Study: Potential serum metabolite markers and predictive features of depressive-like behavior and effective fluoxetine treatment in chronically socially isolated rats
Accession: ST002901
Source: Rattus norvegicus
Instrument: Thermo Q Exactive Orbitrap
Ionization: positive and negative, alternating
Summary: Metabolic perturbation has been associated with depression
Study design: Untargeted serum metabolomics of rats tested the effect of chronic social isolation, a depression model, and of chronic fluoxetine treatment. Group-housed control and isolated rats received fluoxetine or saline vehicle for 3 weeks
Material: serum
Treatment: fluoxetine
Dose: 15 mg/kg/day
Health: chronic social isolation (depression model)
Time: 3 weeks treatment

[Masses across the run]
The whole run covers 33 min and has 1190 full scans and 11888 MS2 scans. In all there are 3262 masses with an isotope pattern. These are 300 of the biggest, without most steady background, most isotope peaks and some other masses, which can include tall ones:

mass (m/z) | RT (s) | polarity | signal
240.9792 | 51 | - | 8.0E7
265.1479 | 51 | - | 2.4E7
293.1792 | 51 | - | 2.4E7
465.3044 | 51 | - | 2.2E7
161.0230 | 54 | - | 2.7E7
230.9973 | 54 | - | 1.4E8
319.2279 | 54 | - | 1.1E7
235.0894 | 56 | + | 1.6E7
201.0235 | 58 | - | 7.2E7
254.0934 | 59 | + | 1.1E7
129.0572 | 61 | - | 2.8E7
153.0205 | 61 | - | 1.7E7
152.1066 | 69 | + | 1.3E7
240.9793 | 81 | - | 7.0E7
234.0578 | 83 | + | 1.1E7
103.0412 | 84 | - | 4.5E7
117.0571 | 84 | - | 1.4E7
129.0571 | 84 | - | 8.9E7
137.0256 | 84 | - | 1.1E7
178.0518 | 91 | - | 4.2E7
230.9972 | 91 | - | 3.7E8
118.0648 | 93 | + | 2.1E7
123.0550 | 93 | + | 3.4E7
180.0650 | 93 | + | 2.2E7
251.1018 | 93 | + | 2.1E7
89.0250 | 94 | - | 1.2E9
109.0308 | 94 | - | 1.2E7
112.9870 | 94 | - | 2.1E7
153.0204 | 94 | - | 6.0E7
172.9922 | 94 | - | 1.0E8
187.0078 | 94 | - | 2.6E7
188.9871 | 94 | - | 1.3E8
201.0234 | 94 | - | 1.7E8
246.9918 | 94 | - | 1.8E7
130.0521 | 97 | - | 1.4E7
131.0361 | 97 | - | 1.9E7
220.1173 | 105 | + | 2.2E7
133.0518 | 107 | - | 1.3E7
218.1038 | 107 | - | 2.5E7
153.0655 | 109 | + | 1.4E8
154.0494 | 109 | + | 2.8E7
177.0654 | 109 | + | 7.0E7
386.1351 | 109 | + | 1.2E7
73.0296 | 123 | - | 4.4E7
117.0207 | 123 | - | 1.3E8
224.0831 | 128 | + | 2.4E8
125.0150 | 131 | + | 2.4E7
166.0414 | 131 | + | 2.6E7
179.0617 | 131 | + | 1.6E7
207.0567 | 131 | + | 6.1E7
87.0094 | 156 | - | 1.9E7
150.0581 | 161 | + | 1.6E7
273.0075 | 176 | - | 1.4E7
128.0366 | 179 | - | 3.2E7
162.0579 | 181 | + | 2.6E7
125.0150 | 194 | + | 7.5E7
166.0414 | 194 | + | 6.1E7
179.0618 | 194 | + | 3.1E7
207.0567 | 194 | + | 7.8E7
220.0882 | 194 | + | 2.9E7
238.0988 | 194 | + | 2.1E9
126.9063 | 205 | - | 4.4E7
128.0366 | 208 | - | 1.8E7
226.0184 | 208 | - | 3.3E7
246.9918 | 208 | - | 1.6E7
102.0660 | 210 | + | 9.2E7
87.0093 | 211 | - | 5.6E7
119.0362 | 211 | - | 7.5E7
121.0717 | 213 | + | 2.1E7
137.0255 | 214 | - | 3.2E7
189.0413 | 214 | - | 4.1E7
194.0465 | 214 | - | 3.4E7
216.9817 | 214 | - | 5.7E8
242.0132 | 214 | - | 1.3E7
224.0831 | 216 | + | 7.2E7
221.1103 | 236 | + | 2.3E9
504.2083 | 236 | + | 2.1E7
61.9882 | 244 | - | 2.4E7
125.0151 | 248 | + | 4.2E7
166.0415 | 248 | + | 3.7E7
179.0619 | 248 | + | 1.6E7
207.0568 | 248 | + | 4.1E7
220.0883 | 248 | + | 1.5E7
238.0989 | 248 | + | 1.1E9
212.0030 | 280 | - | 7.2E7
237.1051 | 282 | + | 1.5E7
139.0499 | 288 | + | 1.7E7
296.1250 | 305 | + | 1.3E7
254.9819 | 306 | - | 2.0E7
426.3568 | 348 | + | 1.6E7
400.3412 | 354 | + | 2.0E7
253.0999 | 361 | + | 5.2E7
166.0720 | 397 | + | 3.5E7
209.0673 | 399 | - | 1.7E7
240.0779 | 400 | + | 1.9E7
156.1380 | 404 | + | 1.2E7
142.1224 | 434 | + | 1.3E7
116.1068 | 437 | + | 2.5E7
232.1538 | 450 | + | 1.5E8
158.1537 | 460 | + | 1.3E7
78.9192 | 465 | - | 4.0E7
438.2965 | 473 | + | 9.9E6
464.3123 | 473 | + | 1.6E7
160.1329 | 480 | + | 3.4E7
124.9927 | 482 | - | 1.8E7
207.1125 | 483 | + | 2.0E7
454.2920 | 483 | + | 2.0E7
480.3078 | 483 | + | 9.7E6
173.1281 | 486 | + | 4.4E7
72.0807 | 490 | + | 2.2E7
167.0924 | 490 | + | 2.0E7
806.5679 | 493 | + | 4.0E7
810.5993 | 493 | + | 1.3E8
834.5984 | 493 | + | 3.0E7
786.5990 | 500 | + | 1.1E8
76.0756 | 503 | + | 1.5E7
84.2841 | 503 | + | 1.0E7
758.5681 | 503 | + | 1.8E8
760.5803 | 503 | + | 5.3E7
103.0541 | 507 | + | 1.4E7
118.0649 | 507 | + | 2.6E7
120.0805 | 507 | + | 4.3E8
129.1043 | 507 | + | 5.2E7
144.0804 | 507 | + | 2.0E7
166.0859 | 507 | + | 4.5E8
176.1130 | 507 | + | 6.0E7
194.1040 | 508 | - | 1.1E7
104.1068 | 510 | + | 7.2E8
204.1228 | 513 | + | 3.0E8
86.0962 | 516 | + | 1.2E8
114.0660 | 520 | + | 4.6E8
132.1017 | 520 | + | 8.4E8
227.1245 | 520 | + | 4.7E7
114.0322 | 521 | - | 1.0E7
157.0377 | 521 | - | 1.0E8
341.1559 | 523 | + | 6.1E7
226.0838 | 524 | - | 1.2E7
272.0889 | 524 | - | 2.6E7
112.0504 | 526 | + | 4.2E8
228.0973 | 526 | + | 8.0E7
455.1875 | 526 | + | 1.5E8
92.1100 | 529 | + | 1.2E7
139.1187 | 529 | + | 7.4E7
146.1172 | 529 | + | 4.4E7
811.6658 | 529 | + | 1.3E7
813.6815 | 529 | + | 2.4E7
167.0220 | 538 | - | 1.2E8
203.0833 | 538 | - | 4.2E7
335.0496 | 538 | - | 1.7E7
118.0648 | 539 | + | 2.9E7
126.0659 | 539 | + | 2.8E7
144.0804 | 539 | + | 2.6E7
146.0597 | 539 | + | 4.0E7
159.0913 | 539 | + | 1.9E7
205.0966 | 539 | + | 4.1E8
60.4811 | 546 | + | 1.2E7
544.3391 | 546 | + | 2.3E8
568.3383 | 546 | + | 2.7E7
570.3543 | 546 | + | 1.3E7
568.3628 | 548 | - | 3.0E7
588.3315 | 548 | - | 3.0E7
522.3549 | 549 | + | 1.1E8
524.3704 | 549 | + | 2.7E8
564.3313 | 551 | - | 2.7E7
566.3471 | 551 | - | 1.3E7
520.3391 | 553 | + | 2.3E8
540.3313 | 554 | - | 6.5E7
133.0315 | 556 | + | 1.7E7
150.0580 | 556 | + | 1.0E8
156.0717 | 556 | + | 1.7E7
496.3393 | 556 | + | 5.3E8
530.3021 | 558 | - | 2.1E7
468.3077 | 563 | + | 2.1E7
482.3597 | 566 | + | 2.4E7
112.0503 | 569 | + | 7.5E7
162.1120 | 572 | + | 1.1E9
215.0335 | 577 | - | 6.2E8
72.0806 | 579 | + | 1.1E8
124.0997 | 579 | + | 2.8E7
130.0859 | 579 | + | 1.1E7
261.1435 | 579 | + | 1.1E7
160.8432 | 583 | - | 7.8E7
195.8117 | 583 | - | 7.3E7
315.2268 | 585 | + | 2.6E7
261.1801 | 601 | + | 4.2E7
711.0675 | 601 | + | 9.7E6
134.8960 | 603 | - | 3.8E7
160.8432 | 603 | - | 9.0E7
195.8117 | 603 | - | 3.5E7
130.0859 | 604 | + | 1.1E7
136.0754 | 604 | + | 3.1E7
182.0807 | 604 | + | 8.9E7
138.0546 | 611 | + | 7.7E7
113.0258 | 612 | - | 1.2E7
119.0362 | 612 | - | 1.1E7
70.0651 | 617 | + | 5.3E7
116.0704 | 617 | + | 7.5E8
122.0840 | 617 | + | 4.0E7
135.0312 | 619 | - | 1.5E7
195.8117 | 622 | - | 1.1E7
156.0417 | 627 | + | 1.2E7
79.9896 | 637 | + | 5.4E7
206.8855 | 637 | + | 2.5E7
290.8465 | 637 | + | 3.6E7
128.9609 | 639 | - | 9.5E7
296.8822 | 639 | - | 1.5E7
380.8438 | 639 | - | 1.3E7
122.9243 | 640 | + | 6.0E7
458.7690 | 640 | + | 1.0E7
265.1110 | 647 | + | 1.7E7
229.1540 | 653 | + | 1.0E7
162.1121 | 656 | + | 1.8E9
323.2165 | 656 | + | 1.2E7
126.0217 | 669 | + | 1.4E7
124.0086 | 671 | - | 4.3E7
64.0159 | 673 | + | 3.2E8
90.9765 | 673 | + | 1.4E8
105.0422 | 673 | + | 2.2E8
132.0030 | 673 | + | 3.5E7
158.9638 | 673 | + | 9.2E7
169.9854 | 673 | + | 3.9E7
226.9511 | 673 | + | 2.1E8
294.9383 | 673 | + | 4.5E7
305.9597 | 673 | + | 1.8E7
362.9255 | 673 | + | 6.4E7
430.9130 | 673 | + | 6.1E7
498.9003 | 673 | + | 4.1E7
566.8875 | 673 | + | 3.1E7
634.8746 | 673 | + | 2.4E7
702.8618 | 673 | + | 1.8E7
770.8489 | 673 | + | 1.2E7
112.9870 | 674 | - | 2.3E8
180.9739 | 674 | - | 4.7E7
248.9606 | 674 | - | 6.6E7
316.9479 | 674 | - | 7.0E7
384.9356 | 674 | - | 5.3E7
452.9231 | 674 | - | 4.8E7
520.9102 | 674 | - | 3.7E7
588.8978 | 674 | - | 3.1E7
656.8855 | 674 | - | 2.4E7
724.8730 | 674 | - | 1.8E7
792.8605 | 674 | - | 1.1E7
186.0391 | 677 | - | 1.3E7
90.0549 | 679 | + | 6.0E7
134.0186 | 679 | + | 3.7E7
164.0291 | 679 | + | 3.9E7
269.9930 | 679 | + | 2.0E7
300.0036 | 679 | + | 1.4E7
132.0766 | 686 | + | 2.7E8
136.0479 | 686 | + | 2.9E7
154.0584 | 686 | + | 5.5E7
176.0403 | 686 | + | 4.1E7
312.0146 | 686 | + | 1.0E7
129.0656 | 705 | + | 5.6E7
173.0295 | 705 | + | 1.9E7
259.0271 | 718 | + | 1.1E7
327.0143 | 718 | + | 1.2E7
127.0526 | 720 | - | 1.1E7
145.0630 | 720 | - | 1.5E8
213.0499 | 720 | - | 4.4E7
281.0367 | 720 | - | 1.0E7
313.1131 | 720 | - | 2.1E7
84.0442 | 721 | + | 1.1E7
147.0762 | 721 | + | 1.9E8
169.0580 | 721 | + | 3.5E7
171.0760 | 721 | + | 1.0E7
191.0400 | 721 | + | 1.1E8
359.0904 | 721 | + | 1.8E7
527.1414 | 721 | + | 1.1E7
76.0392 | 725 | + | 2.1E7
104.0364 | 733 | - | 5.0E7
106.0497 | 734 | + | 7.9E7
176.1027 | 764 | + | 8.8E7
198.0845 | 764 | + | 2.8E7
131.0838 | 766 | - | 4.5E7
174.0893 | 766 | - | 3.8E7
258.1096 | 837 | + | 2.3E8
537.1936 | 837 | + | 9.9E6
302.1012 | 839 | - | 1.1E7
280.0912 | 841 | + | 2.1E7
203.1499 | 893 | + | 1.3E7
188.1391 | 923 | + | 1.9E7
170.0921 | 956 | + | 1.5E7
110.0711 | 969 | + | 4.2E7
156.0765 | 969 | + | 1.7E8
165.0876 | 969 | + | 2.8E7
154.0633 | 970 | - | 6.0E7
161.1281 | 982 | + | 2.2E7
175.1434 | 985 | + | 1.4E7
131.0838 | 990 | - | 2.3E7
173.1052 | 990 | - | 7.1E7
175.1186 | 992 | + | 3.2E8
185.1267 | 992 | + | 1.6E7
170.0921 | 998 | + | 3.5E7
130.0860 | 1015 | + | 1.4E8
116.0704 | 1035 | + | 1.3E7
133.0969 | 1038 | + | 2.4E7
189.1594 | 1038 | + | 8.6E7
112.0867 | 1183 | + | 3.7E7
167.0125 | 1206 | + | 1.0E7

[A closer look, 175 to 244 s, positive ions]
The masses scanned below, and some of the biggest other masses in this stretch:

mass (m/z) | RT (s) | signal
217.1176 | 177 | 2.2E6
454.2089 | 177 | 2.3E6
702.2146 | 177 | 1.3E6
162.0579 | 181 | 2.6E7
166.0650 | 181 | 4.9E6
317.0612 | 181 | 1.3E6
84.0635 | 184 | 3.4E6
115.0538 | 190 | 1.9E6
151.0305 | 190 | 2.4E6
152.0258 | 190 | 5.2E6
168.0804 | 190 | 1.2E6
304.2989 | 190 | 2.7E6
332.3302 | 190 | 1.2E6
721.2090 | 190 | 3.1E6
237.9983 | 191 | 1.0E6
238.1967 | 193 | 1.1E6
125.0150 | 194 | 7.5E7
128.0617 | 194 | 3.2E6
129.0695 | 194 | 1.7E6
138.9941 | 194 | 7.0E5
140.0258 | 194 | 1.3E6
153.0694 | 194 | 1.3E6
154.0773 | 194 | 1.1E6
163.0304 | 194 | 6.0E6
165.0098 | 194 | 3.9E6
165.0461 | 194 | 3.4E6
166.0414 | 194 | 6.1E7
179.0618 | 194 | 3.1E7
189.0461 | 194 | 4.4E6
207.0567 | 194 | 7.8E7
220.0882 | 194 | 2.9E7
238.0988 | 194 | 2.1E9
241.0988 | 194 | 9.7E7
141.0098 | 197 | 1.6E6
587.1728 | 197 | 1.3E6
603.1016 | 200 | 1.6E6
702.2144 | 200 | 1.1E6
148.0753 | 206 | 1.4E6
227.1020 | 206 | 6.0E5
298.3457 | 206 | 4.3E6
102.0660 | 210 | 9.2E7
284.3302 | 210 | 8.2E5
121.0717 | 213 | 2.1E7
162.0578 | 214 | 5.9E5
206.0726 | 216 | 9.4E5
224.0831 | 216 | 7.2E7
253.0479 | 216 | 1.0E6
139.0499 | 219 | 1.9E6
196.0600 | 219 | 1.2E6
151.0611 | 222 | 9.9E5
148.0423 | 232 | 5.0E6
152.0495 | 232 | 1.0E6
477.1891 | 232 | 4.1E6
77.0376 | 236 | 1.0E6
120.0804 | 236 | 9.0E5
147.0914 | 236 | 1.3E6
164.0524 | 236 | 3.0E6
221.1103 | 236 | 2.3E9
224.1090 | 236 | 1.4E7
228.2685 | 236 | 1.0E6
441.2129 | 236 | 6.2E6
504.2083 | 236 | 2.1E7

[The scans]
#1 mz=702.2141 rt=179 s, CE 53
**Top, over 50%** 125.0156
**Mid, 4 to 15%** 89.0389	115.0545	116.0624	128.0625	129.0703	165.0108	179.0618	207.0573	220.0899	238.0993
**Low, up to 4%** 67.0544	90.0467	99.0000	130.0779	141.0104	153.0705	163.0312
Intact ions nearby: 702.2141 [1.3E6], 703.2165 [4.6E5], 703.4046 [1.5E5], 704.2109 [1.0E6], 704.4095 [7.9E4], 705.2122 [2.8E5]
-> Tentative formulas, best first: C31H41ClNO15+, score 0.13. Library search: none.

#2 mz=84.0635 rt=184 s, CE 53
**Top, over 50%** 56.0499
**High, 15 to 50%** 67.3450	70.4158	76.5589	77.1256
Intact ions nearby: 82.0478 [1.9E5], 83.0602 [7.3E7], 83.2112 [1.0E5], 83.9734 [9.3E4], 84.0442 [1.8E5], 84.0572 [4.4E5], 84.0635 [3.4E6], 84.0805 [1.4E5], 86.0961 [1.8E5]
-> Ion C4H7N2+, likely [M+H]+ of C4H6N2; structure open. What was isolated is the M+1 isotope of that ion.

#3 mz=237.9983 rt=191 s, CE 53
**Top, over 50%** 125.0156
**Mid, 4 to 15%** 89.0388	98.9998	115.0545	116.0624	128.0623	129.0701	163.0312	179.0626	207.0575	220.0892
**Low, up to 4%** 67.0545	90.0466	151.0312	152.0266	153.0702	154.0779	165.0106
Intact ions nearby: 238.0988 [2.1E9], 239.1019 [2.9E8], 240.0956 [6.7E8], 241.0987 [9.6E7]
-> No confident formula. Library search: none. The spectrum may be mixed.

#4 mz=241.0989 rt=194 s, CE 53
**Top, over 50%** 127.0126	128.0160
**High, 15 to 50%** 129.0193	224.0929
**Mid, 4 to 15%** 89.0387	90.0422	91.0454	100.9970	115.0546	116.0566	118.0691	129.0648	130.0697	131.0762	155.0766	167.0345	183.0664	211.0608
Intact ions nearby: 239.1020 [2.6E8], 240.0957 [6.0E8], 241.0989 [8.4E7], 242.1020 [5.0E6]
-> Best ion formula, uncertain: C11H15N2O4+. What was isolated is the M+2 isotope of that ion.

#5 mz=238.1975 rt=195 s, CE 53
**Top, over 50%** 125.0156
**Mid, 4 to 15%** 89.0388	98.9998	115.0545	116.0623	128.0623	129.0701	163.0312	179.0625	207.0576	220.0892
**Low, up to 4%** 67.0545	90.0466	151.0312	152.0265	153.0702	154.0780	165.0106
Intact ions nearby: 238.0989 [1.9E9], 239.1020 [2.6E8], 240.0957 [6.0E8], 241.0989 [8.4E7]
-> No confident formula. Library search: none. The spectrum may be mixed.

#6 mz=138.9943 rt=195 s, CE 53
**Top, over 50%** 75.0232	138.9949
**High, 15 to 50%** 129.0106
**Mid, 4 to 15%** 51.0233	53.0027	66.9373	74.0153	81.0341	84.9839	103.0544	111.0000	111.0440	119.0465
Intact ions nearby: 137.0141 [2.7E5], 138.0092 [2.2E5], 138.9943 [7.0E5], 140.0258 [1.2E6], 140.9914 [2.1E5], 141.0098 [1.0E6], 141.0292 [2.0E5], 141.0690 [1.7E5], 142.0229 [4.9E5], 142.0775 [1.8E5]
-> Best ion formula, uncertain: C7H4ClO+.
Peak assignments:
138.9949: C7H4ClO+ (precursor)
111.0000: C6H4Cl+ loss of CO
84.9839: C4H2Cl+ loss of C3H2O
53.0027: C3HO+ loss of C4H3Cl
51.0233: C4H3+ loss of C3HClO

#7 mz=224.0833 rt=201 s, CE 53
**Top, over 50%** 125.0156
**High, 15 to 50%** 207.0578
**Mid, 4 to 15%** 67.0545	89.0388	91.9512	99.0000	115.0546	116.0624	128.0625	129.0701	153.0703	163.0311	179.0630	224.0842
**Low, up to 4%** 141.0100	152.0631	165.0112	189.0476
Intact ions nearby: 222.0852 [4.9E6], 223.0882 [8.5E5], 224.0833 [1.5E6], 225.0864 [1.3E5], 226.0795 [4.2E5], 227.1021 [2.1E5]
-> Ion formula C12H15ClNO+; adduct and structure open. Likely class: Benzene and substituted derivatives.
Peak assignments:
224.0842: C12H15ClNO+ (precursor)
207.0578: C12H12ClO+ loss of NH3
179.0630: C11H12Cl+ loss of CH3NO
163.0311: C10H8Cl+ loss of C2H7NO
129.0701: C10H9+ loss of C2H6ClNO
125.0156: C7H6Cl+ loss of C5H9NO
115.0546: C9H7+ loss of C3H8ClNO
99.0000: C5H4Cl+ loss of C7H11NO
89.0388: C7H5+ loss of C5H10ClNO
67.0545: C5H7+ loss of C7H8ClNO

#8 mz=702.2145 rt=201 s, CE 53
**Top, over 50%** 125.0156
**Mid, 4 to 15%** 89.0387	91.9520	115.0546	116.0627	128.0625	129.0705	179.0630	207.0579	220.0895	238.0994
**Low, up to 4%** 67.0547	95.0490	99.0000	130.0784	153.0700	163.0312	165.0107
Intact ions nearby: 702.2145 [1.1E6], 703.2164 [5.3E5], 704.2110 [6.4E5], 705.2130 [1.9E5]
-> Tentative formulas, best first: C30H41NO16P+, score 0.38; C31H41ClNO15+, score 0.10. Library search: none.

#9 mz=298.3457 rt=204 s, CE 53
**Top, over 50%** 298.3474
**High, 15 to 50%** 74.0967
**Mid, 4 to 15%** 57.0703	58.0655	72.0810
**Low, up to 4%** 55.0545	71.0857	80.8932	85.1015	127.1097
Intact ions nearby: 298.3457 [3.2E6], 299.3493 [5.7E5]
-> Ion formula C20H44N+; adduct and structure open. Likely class: Organonitrogen compounds.
Peak assignments:
298.3474: C20H44N+ (precursor)
74.0967: C4H12N+
72.0810: C4H10N+
71.0857: C5H11+
58.0655: C3H8N+
57.0703: C4H9+

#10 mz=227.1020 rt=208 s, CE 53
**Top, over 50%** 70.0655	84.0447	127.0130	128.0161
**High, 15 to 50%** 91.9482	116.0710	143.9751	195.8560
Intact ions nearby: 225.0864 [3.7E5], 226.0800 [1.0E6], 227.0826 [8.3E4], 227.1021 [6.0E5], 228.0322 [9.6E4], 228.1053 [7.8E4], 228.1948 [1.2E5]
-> Best ion formula, uncertain: C10H15N2O4+. This spectrum alone may not be enough to confirm it.

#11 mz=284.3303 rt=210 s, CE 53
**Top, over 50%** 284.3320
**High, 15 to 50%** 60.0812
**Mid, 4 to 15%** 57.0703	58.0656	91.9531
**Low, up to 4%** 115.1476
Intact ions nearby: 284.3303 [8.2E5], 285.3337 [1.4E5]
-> Ion formula C19H42N+; adduct and structure open. Likely class: Organonitrogen compounds.
Peak assignments:
284.3320: C19H42N+ (precursor)
115.1476: C8H19+ loss of C11H23N
60.0812: C3H10N+
58.0656: C3H8N+
57.0703: C4H9+

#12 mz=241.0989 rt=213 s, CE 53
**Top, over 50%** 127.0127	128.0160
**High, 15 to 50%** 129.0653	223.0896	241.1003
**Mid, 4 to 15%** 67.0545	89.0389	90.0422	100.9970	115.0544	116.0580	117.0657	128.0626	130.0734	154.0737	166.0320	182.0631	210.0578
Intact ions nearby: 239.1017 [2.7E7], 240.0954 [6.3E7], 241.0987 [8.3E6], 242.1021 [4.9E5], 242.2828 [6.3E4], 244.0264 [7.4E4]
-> Best ion formula, uncertain: C11H15N2O4+. What was isolated is the M+2 isotope of that ion.

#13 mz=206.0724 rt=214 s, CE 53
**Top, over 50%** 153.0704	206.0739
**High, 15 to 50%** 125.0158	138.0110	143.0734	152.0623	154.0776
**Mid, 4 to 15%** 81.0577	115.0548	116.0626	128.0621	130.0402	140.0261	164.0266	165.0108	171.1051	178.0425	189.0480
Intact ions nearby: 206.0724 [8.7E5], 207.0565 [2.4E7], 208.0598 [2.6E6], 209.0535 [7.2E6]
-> Ion formula C12H13ClN+; adduct and structure open. Another ion of the same compound would help confirm this.
Peak assignments:
206.0739: C12H13ClN+ (precursor)
189.0480: C12H10Cl+ loss of NH3
178.0425: C10H9ClN+ loss of C2H4
171.1051: C12H13N+•
164.0266: C9H7ClN+ loss of C3H6
154.0776: C12H10+•
143.0734: C10H9N+•
140.0261: C7H7ClN+ loss of C5H6
138.0110: C7H5ClN+ loss of C5H8
128.0621: C10H8+•
125.0158: C7H6Cl+ loss of C5H7N
115.0548: C9H7+ loss of C3H6ClN

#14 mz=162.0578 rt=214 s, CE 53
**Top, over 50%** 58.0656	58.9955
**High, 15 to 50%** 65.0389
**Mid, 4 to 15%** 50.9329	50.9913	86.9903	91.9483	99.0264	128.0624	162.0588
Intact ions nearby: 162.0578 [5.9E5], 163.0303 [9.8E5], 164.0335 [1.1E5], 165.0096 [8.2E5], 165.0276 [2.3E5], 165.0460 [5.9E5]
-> Ion C6H12NO2S+, likely [M+H]+ of C6H11NO2S; structure open. Likely class: Carboxylic acids and derivatives.
Structure candidates for C6H11NO2S [M+H]+, most likely first:
0.29 CC1(C)NC(C(=O)O)CS1
0.24 2-ethyl-1,3-thiazolidine-4-carboxylic acid, CCC1NC(C(=O)O)CS1
0.04 6-methylthiomorpholine-3-carboxylic acid, CC1CNC(C(=O)O)CS1
0.43 other
Peak assignments:
162.0588: C6H12NO2S+ (precursor)
99.0264: C5H7S+ loss of CH5NO2
86.9903: C3H3OS+ loss of C3H9NO
65.0389: C5H5+
58.9955: C2H3S+ loss of C4H9NO2
58.0656: C3H8N+ loss of C3H4O2S

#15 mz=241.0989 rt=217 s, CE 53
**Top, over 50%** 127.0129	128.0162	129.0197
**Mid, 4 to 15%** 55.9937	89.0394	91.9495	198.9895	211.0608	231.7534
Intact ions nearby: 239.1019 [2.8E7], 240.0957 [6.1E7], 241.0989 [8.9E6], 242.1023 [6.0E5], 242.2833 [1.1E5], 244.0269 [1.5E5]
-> Best ion formula, uncertain: C11H15N2O4+. What was isolated is the M+2 isotope of that ion.

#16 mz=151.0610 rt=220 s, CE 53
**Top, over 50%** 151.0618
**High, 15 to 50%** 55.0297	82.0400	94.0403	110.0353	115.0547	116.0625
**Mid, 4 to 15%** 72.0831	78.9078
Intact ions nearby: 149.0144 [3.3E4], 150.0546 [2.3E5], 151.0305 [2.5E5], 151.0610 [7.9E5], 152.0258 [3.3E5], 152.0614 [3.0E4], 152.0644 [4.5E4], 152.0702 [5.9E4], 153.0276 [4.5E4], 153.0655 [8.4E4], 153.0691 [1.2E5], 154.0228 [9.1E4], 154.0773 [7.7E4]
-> Ion formula C6H7N4O+; adduct and structure open.
Peak assignments:
151.0618: C6H7N4O+ (precursor)
110.0353: C4H4N3O+ loss of C2H3N
94.0403: C4H4N3+ loss of C2H3NO
82.0400: C3H4N3+ loss of C3H3NO
55.0297: C2H3N2+ loss of C4H4N2O

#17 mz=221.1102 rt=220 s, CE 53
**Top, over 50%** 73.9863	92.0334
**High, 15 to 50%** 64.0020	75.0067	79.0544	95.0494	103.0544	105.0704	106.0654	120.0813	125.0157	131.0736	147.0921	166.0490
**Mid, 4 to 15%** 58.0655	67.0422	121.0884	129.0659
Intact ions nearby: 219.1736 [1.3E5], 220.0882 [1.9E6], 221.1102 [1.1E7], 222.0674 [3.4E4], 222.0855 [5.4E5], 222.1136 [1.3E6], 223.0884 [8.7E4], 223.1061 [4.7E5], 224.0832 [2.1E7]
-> Ion formula C12H17N2S+; adduct and structure open. Much of the strong signal is not assigned to this ion.

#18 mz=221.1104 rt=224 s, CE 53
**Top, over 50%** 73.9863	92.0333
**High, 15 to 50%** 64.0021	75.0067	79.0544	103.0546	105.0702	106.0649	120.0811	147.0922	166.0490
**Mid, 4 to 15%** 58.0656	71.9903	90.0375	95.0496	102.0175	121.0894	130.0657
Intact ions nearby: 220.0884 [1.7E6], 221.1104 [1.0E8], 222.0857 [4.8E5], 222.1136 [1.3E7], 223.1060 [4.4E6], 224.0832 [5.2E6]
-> Ion formula C12H17N2S+; adduct and structure open. Much of the strong signal is not assigned to this ion.

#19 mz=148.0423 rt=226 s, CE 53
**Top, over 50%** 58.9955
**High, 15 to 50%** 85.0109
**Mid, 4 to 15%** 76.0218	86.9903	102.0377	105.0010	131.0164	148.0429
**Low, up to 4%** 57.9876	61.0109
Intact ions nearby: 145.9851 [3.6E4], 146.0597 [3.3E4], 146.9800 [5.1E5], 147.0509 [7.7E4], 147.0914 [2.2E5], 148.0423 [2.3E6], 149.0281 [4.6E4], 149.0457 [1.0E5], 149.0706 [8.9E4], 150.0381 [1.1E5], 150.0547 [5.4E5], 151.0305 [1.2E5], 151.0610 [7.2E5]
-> Ion formula C5H10NO2S+; adduct and structure open. Likely class: Carboxylic acids and derivatives.
Peak assignments:
148.0429: C5H10NO2S+ (precursor)
131.0164: C5H7O2S+ loss of NH3
105.0010: C3H5O2S+ loss of C2H5N
102.0377: C4H8NS+ loss of CH2O2
86.9903: C3H3OS+ loss of C2H7NO
85.0109: C4H5S+ loss of CH5NO2
76.0218: C2H6NS+ loss of C3H4O2
58.9955: C2H3S+ loss of C3H7NO2

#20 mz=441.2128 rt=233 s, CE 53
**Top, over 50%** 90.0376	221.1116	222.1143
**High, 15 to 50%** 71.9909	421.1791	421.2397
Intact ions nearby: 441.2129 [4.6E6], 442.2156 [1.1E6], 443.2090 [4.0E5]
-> Best ion formula, uncertain: C24H33N4S2+. A better scan would help confirm this.
Peak assignments:
221.1116: C12H17N2S+
90.0376: C3H8NS+
71.9909: C2H2NS+

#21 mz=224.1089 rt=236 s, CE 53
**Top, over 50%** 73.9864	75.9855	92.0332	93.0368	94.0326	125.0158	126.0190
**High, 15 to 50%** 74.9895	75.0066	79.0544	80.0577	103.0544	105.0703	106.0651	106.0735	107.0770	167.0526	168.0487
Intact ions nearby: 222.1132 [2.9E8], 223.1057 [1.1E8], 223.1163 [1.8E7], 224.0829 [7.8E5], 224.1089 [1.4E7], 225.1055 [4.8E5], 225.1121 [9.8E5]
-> No confident formula. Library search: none.

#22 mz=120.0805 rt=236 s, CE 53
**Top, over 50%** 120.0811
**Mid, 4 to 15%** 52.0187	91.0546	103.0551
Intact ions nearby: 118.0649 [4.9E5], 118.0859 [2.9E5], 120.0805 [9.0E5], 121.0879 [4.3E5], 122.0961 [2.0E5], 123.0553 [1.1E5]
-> This mass peaks at the same time as that of scan 18, whose fragments include this mass, so it may be a piece broken off in the ion source. Without that clue: Ion formula C8H10N+; adduct and structure open. May be an in-source fragment.
Peak assignments:
120.0811: C8H10N+ (precursor)
103.0551: C8H7+ loss of NH3
91.0546: C7H7+ loss of CH3N
52.0187: C3H2N+ loss of C5H8

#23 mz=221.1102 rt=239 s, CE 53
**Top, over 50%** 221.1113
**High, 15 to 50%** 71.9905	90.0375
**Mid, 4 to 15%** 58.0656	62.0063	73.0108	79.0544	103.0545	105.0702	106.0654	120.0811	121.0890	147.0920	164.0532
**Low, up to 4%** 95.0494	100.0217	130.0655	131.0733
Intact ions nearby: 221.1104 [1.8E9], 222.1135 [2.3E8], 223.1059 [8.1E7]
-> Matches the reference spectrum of Xylazine. Formula C12H16N2S, ion [M+H]+, structure Cc1cccc(C)c1NC1=NCCCS1. (Benzene and substituted derivatives).
Peak assignments:
221.1113: C12H17N2S+ (precursor)
164.0532: C9H10NS+ loss of C3H7N
147.0920: C9H11N2+ loss of C3H6S
130.0655: C9H8N+ loss of C3H9NS
121.0890: C8H11N+•
120.0811: C8H10N+ loss of C4H7NS
106.0654: C7H8N+ loss of C5H9NS
105.0702: C8H9+ loss of C4H8N2S
103.0545: C8H7+ loss of C4H10N2S
100.0217: C4H6NS+ loss of C8H11N
90.0375: C3H8NS+ loss of C9H9N
73.0108: C3H5S+ loss of C9H12N2
71.9905: C2H2NS+ loss of C10H15N
62.0063: CH4NS+ loss of C11H13N
58.0656: C3H8N+ loss of C9H9NS

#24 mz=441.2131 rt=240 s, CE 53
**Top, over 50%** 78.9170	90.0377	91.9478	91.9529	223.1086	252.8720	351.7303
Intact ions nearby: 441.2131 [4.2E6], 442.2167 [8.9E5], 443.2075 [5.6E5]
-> Appears at about the same time as scan 23, and the two masses fit one molecule, C12H16N2S, as [M+H]+ there and [2M+H]+ here. So this ion is probably C24H33N4S2+.

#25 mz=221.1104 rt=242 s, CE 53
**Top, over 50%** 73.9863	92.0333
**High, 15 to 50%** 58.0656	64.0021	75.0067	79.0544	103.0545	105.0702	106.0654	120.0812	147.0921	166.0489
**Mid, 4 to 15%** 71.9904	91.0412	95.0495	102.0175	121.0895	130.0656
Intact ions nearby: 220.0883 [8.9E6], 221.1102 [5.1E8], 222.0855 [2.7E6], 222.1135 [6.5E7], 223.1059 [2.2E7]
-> Ion formula C12H17N2S+; adduct and structure open. Much of the strong signal is not assigned to this ion.

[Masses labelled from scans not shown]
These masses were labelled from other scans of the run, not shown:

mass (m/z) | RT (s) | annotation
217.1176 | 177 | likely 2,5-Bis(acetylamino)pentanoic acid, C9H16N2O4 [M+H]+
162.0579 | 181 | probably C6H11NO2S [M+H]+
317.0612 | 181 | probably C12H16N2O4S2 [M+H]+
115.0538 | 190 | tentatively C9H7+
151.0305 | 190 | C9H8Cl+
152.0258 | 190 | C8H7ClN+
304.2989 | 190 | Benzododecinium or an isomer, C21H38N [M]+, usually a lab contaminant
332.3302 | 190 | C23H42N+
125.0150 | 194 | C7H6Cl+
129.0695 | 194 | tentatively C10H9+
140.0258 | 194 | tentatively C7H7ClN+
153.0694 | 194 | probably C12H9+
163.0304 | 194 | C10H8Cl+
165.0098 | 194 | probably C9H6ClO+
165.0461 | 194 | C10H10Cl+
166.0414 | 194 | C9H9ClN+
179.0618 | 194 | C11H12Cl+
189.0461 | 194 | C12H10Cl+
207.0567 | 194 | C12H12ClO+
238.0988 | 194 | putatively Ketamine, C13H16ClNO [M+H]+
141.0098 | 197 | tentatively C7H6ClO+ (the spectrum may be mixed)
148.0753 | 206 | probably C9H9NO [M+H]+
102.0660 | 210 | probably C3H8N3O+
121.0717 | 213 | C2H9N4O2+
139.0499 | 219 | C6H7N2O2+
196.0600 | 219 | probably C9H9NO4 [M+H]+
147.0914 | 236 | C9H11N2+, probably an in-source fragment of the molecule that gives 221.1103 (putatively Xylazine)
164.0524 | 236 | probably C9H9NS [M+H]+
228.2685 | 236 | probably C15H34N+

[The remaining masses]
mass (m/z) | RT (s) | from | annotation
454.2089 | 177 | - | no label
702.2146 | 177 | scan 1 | no label
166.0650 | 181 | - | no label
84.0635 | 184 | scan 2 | perhaps an isotope peak of C4H7N2+
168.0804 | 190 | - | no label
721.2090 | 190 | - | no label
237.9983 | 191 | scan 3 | no label
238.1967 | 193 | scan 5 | no label
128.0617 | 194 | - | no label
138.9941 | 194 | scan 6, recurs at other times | tentatively C7H4ClO+ (perhaps background, or a peak's tail)
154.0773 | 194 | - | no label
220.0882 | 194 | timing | probably [M+H-H2O]+ of the molecule that gives 238.0988 (putatively Ketamine)
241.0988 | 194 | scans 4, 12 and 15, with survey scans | probably an isotope peak of 238.0988
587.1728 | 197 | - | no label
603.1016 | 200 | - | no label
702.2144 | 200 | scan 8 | no label
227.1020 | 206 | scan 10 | tentatively C10H15N2O4+
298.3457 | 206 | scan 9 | C20H44N+
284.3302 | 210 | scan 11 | C19H42N+
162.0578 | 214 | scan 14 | probably C6H11NO2S [M+H]+
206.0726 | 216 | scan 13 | probably C12H13ClN+
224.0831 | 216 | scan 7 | C12H15ClNO+
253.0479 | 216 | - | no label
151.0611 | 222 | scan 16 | C6H7N4O+
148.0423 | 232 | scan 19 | C5H10NO2S+
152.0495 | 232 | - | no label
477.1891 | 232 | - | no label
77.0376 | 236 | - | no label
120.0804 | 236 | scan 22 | C8H10N+
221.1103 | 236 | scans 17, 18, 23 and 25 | putatively Xylazine, C12H16N2S [M+H]+
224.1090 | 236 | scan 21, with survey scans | probably an isotope peak of 221.1103
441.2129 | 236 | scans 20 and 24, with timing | probably [2M+H]+ of the molecule that gives 221.1103 (putatively Xylazine)
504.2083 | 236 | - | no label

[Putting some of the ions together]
- At 194 s, 2 masses probably come from one molecule, putatively Ketamine (C13H16ClNO): 238.0988 [M+H]+ and 220.0882 [M+H-H2O]+.
- At 236 s, 3 masses probably come from one molecule, putatively Xylazine (C12H16N2S): 221.1103 [M+H]+, 441.2129 [2M+H]+ and 147.0914 fragment.